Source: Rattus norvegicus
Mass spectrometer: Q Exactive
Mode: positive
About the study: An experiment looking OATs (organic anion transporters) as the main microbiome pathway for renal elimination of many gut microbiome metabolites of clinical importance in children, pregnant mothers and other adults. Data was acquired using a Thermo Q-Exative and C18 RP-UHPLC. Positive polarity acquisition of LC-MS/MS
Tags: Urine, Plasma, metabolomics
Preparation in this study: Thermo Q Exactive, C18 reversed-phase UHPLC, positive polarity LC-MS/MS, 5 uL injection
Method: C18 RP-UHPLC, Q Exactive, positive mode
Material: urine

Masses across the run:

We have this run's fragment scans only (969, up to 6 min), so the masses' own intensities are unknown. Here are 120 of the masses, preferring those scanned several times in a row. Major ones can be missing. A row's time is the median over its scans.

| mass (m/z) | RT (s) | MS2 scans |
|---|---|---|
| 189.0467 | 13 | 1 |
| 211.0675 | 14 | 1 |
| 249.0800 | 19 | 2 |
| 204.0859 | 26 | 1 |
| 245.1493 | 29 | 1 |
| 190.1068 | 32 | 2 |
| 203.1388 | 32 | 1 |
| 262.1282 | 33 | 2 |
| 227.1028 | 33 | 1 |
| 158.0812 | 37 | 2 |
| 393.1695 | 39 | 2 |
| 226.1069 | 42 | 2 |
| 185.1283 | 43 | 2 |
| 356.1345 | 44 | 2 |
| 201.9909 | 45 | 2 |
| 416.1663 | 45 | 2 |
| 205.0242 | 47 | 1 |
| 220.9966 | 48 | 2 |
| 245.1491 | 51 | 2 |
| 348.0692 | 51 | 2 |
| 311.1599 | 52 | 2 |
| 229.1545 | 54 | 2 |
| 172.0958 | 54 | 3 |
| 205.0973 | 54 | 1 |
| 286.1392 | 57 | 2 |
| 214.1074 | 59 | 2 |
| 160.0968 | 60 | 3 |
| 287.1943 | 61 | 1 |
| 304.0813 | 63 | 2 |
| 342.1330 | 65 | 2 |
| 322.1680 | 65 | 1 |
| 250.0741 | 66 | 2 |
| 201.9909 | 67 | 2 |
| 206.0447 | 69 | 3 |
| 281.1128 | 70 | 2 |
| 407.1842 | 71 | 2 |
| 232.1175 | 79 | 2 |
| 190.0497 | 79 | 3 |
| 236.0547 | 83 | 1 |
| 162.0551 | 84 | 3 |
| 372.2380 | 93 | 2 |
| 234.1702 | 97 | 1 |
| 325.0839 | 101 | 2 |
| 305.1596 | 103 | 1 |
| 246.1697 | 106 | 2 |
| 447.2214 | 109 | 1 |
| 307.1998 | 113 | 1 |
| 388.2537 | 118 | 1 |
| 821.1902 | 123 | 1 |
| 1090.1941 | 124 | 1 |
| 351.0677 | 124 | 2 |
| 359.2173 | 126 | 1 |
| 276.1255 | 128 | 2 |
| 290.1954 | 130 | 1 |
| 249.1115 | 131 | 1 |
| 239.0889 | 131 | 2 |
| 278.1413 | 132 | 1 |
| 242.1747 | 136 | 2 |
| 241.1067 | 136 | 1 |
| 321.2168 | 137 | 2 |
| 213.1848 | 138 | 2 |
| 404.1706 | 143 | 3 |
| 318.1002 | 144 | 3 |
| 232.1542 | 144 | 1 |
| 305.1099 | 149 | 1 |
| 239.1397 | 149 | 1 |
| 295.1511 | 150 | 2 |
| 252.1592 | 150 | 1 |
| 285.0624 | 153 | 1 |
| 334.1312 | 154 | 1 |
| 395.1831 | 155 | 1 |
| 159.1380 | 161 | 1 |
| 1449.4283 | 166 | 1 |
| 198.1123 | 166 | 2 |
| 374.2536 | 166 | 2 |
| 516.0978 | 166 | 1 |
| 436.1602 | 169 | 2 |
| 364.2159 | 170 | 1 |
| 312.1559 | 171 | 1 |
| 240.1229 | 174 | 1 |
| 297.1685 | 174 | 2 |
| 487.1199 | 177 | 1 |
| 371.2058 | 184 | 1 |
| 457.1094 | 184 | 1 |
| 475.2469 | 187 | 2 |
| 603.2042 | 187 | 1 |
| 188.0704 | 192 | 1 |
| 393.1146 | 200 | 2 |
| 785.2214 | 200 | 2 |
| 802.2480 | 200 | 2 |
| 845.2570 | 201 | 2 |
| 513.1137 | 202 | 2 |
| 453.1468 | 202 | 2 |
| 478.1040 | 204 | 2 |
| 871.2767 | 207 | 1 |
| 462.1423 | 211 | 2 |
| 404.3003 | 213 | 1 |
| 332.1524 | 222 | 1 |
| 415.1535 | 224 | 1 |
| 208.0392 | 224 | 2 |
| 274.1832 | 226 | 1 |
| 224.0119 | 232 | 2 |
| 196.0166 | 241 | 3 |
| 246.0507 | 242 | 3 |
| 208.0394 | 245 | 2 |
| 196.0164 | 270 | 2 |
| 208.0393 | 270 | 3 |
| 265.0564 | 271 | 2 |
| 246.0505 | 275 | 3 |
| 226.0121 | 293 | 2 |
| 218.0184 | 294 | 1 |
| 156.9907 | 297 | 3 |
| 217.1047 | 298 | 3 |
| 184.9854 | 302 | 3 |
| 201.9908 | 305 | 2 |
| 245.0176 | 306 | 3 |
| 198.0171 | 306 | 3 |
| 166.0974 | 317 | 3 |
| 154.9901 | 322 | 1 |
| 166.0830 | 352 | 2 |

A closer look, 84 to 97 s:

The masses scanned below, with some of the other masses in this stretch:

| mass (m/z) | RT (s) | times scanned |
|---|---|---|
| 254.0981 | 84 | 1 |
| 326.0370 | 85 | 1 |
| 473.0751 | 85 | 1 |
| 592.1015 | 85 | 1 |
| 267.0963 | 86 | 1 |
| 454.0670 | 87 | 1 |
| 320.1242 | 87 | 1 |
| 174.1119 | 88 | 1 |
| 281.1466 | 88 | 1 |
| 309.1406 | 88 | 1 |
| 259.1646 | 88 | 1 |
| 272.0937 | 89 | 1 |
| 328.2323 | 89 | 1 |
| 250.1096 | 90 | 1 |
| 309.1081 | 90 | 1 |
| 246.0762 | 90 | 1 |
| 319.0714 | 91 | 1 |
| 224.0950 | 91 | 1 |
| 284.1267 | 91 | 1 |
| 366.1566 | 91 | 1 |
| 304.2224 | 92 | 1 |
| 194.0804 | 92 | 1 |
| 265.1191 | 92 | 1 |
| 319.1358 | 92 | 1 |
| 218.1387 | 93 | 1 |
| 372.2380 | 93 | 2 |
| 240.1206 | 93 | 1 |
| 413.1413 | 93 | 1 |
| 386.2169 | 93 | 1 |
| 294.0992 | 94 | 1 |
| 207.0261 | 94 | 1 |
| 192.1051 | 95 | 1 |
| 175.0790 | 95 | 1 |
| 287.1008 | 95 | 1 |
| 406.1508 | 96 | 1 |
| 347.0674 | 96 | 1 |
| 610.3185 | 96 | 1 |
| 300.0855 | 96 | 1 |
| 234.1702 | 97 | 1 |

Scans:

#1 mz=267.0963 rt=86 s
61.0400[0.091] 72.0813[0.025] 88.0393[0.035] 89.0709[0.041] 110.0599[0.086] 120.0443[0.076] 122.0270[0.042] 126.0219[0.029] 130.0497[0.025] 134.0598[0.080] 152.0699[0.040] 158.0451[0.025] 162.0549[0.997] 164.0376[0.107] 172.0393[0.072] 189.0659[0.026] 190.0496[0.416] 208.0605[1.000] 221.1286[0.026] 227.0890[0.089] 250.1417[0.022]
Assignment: Tentatively 2-acetamido-4-(2-amino-3-hydroxyphenyl)-4-oxobutanoic acid, CC(=O)NC(CC(=O)c1cccc(O)c1N)C(=O)O or a related isomer (C12H14N2O5, [M+H]+). Confidence 0.59. Class: Carboxylic acids and derivatives.
Possible structures for C12H14N2O5 [M+H]+ (probability):
  2-acetamido-4-(2-amino-3-hydroxyphenyl)-4-oxobutanoic acid, CC(=O)NC(CC(=O)c1cccc(O)c1N)C(=O)O (0.43)
  CC(=O)NC(CC(=O)c1cc(O)ccc1N)C(=O)O (in silico) (0.04)
  something else (0.53)

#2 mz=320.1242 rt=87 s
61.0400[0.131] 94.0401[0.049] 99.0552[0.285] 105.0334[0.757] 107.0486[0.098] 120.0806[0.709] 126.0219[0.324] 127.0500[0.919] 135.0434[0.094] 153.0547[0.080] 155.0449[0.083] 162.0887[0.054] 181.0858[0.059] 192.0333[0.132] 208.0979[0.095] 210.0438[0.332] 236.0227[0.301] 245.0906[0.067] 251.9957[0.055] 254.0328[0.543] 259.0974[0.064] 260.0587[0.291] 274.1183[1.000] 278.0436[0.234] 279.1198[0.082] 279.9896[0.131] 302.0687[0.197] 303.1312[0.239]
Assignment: Ion C15H18N3O5+, likely [M+H]+ of C15H17N3O5; structure open. Confidence 0.91. Class: Carboxylic acids and derivatives.

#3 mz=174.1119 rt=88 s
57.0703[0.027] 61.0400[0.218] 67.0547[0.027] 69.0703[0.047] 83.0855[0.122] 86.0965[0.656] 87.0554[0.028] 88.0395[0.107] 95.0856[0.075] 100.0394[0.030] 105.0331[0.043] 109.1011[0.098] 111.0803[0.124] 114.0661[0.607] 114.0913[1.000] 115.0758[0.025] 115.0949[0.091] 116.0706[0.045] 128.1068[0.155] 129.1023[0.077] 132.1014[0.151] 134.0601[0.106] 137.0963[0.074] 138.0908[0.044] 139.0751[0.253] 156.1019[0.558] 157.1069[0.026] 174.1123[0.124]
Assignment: Mass differences fit H2O to 156.1019, H2O + NH3 to 139.0751, CH2O2 to 128.1068, C2H4O2 to 114.0913. Ion C8H16NO3+, likely [M+H]+ of C8H15NO3; structure open. Confidence 0.84.

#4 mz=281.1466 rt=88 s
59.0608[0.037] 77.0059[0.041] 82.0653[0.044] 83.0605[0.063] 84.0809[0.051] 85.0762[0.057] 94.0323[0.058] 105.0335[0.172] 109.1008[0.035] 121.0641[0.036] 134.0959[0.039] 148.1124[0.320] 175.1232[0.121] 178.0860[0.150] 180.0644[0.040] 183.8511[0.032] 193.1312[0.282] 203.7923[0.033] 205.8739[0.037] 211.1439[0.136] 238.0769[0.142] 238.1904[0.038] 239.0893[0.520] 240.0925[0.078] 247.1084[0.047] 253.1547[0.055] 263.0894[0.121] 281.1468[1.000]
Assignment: Ion C12H22N2NaO4+, likely [M+Na]+ of C12H22N2O4; structure open. Confidence 0.91. Class: Carboxylic acids and derivatives. Another ion of the same compound would help confirm this.

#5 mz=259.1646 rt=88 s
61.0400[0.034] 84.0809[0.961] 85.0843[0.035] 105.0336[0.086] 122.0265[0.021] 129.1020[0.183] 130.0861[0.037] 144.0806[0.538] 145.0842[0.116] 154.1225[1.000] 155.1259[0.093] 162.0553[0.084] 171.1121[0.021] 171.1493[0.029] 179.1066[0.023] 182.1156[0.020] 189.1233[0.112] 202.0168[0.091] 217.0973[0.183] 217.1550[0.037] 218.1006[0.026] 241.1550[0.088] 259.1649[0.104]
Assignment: Elutes with scan 4, and the two masses fit one molecule, C12H22N2O4, as [M+Na]+ there and [M+H]+ here. That would make the ion C12H23N2O4+.
Possible structures for C12H22N2O4 [M+H]+ (probability):
  CCCC(=O)NCCCCC(NC(C)=O)C(=O)O (in silico) (0.20)
  something else (0.80)

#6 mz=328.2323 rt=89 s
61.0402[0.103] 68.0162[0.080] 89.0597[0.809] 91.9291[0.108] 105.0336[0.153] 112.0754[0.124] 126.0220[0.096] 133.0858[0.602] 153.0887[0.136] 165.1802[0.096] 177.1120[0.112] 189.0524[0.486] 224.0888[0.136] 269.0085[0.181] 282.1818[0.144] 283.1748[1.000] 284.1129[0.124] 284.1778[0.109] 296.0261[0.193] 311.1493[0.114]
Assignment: Mass differences fit C2H7N to 283.1748. [M+NH4]+ of C14H30O7; best candidate, uncertain: CCOCCOCCOCCOCCOCCOCCO. Confidence 0.56. Class: Organooxygen compounds. A better scan would help confirm this.
Possible structures for C14H30O7 [M+NH4]+ (probability):
  CCOCCOCCOCCOCCOCCOCCO (0.56)
  something else (0.44)

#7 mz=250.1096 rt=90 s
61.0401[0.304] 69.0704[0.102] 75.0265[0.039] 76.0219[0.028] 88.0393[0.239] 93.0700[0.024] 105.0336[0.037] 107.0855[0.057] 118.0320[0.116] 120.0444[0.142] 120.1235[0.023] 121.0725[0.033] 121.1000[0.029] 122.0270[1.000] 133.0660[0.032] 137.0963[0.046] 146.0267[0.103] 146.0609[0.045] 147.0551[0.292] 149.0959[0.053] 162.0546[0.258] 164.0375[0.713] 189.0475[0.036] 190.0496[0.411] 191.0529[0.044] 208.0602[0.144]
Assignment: By mass alone: 107.0855 C8H11+, 88.0393 C3H6NO2+, 69.0704 C5H9+.

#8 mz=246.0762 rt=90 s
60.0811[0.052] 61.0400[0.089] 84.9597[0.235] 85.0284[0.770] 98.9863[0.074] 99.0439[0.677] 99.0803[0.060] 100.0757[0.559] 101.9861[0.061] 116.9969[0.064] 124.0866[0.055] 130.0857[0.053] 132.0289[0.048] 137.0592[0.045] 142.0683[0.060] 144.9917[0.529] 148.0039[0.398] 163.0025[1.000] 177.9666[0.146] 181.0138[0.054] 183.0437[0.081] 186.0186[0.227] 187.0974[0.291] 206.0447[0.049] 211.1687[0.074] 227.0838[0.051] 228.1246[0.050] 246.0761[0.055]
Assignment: The ion is C8H17NNaO4S+. Another ion of the same compound would help confirm this. Confidence 0.98.

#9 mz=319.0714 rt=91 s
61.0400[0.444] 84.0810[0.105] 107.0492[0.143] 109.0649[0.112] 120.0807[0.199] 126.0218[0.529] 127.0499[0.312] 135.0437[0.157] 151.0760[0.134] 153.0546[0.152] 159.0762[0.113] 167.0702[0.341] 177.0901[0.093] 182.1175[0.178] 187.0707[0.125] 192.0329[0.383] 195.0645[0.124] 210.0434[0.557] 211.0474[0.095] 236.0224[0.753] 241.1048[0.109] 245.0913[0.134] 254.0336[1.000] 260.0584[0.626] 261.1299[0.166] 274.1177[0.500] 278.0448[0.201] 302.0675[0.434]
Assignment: By mass alone: 159.0762 C6H11N2O3+, 151.0760 C9H11O2+, 127.0499 C5H7N2O2+, 109.0649 C7H9O+, 84.0810 C5H10N+. Formula candidates: C18H11N2O4+, score 0.23.

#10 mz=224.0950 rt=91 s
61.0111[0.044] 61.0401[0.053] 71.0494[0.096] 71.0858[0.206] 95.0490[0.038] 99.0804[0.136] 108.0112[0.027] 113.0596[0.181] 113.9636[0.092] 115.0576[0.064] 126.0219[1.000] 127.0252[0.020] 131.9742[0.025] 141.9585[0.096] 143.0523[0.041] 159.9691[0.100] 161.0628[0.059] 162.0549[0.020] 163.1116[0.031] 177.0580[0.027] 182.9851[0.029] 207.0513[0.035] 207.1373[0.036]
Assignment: [M+H]+ of C8H17NO4S; probably hexanoyltaurine, CCCCCC(=O)NCCS(=O)(=O)O or a near isomer. Confidence 0.71. Class: Fatty Acyls.
Possible structures for C8H17NO4S [M+H]+ (probability):
  hexanoyltaurine, CCCCCC(=O)NCCS(=O)(=O)O (0.11)
  something else (0.89)

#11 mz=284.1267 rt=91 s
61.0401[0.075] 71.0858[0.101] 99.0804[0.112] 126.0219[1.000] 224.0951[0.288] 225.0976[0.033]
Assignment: By mass alone: 71.0858 C5H11+.

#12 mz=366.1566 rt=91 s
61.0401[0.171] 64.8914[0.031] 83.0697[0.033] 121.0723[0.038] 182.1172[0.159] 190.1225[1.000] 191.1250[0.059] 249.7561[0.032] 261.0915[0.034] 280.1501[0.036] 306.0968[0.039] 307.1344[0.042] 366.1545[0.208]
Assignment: Level 4: C16H20FN5O4 | [M+H]+.

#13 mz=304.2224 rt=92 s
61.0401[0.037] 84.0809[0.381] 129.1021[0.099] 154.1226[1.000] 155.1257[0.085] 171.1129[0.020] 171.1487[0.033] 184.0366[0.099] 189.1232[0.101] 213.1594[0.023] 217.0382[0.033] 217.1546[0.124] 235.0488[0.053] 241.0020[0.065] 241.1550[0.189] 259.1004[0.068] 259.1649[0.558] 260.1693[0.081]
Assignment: The ion is C14H30N3O4+. Confidence 0.97. Class: Carboxylic acids and derivatives.

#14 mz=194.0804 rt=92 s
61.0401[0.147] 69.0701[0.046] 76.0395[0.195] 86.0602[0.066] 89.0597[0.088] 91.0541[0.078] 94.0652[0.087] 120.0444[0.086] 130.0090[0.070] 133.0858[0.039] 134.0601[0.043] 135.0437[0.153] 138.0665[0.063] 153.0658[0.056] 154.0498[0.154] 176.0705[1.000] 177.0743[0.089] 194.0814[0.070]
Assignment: Ion C10H12NO3+, likely [M+H]+ of C10H11NO3; structure open. Confidence 0.72.

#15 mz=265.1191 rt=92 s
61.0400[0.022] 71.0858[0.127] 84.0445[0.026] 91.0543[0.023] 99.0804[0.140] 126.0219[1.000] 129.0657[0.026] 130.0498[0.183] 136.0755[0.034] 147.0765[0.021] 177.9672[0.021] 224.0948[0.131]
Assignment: Tentatively Phenylacetylglutamine, NC(=O)CCC(NC(=O)Cc1ccccc1)C(=O)O or a related isomer (C13H16N2O4, [M+H]+). Confidence 0.58.
Possible structures for C13H16N2O4 [M+H]+ (probability):
  Phenylacetylglutamine, NC(=O)CCC(NC(=O)Cc1ccccc1)C(=O)O (0.21)
  something else (0.79)

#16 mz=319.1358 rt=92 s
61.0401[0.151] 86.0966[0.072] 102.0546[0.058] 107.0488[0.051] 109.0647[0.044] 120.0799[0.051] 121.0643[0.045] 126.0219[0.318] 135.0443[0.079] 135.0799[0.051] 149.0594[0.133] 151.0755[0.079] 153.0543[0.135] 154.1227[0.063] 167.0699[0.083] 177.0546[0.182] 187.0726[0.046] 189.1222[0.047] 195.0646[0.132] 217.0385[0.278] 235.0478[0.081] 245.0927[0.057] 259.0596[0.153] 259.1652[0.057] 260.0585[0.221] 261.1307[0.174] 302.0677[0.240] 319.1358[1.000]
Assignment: By mass alone: 120.0799 C8H10N+, 102.0546 C4H8NO2+, 86.0966 C5H12N+.

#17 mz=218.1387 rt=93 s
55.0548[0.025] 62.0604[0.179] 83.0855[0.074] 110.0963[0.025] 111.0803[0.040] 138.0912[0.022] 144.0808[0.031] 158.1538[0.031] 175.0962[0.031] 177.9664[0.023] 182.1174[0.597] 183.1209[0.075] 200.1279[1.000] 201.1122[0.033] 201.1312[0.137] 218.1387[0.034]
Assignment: The ion is C10H20NO4+. Confidence 1.00.

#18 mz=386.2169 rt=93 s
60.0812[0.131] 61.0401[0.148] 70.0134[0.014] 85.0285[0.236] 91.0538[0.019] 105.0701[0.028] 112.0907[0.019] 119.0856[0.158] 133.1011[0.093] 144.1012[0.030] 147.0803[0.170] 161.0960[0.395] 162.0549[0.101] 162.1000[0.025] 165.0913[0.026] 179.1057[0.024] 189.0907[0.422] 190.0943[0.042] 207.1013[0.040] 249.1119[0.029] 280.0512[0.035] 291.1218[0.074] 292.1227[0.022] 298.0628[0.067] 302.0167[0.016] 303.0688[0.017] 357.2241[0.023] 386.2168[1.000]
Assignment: Ion formula probably C19H32NO7+. Confidence 0.51.

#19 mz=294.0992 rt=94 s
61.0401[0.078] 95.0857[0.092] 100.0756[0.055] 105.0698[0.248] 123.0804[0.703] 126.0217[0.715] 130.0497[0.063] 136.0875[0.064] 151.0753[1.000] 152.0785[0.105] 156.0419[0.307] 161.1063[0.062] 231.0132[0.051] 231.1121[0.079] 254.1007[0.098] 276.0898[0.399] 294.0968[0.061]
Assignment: Mass differences fit H2O to 276.0898. By mass alone: 130.0497 C5H8NO3+, 105.0698 C8H9+, 95.0857 C7H11+.

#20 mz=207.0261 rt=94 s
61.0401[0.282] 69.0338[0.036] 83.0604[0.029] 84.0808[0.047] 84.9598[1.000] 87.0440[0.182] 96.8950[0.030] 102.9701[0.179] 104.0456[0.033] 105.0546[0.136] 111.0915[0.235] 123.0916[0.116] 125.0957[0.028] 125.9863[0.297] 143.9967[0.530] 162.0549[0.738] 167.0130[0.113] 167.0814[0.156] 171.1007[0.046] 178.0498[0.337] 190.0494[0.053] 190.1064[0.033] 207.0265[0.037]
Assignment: By mass alone: 87.0440 C4H7O2+.

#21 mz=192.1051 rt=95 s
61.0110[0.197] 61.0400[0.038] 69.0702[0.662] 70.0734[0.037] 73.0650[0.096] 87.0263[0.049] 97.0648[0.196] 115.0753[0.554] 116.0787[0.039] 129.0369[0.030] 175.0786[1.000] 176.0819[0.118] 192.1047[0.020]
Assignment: The ion is C8H18NO2S+. Confidence 1.00.

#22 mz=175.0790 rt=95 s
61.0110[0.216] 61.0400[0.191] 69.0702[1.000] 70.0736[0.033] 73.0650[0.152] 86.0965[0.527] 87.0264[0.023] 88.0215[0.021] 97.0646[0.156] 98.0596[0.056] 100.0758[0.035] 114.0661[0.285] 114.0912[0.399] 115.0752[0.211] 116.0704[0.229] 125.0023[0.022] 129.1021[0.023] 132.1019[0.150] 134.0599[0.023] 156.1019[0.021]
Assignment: By mass alone: 73.0650 C4H9O+, 69.0702 C5H9+.

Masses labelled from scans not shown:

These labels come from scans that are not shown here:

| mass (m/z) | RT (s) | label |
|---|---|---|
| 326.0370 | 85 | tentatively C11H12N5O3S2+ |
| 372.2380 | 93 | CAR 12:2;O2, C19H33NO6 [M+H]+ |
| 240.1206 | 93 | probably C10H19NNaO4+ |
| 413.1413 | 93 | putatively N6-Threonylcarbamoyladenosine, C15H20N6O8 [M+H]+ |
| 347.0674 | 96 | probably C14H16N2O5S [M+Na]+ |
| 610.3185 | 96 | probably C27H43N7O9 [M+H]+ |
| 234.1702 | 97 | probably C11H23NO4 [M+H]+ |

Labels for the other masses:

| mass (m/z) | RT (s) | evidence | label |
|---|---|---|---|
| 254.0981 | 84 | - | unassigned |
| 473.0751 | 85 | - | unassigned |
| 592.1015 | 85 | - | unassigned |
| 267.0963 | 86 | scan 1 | tentatively 2-acetamido-4-(2-amino-3-hydroxyphenyl)-4-oxobutanoic acid or an isomer, C12H14N2O5 [M+H]+ |
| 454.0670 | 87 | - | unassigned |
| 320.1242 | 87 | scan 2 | probably C15H17N3O5 [M+H]+ |
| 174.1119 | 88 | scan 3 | probably C8H15NO3 [M+H]+ |
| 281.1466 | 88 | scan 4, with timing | probably [M+Na]+ of the molecule that gives 259.1646 (C12H22N2O4) |
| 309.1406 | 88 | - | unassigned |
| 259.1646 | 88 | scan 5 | probably C12H22N2O4 [M+H]+ |
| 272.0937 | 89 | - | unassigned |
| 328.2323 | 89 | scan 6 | tentatively CCOCCOCCOCCOCCOCCOCCO, C14H30O7 [M+NH4]+, usually a lab contaminant |
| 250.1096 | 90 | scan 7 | unassigned |
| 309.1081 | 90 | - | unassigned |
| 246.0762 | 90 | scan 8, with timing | probably [M+Na]+ of the molecule that gives 224.0950 (likely hexanoyltaurine or an isomer) |
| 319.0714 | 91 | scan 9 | unassigned |
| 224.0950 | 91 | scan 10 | likely hexanoyltaurine or an isomer, C8H17NO4S [M+H]+ |
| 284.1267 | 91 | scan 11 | unassigned |
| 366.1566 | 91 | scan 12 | probably C16H20FN5O4 [M+H]+ |
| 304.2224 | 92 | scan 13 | C14H30N3O4+ |
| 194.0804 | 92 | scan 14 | probably C10H11NO3 [M+H]+ |
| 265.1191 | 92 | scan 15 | tentatively Phenylacetylglutamine or an isomer, C13H16N2O4 [M+H]+ |
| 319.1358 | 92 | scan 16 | unassigned |
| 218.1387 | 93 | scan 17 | C10H20NO4+ |
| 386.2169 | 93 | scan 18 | tentatively C19H32NO7+ |
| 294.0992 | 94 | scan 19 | unassigned |
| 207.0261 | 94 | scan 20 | unassigned |
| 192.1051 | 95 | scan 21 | C8H18NO2S+ |
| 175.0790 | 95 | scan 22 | unassigned |
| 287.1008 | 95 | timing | probably [M+Na]+ of the molecule that gives 265.1191 (tentatively Phenylacetylglutamine or an isomer) |
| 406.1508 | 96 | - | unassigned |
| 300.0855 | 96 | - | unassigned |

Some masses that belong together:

- At 88 s, 2 masses probably come from one molecule, C12H22N2O4: 259.1646 [M+H]+ and 281.1466 [M+Na]+.
- At 91 s, 2 masses probably come from one molecule, likely hexanoyltaurine or an isomer (C8H17NO4S): 224.0950 [M+H]+ and 246.0762 [M+Na]+.
- At 92 s, 2 masses probably come from one molecule, tentatively Phenylacetylglutamine or an isomer (C13H16N2O4): 265.1191 [M+H]+ and 287.1008 [M+Na]+.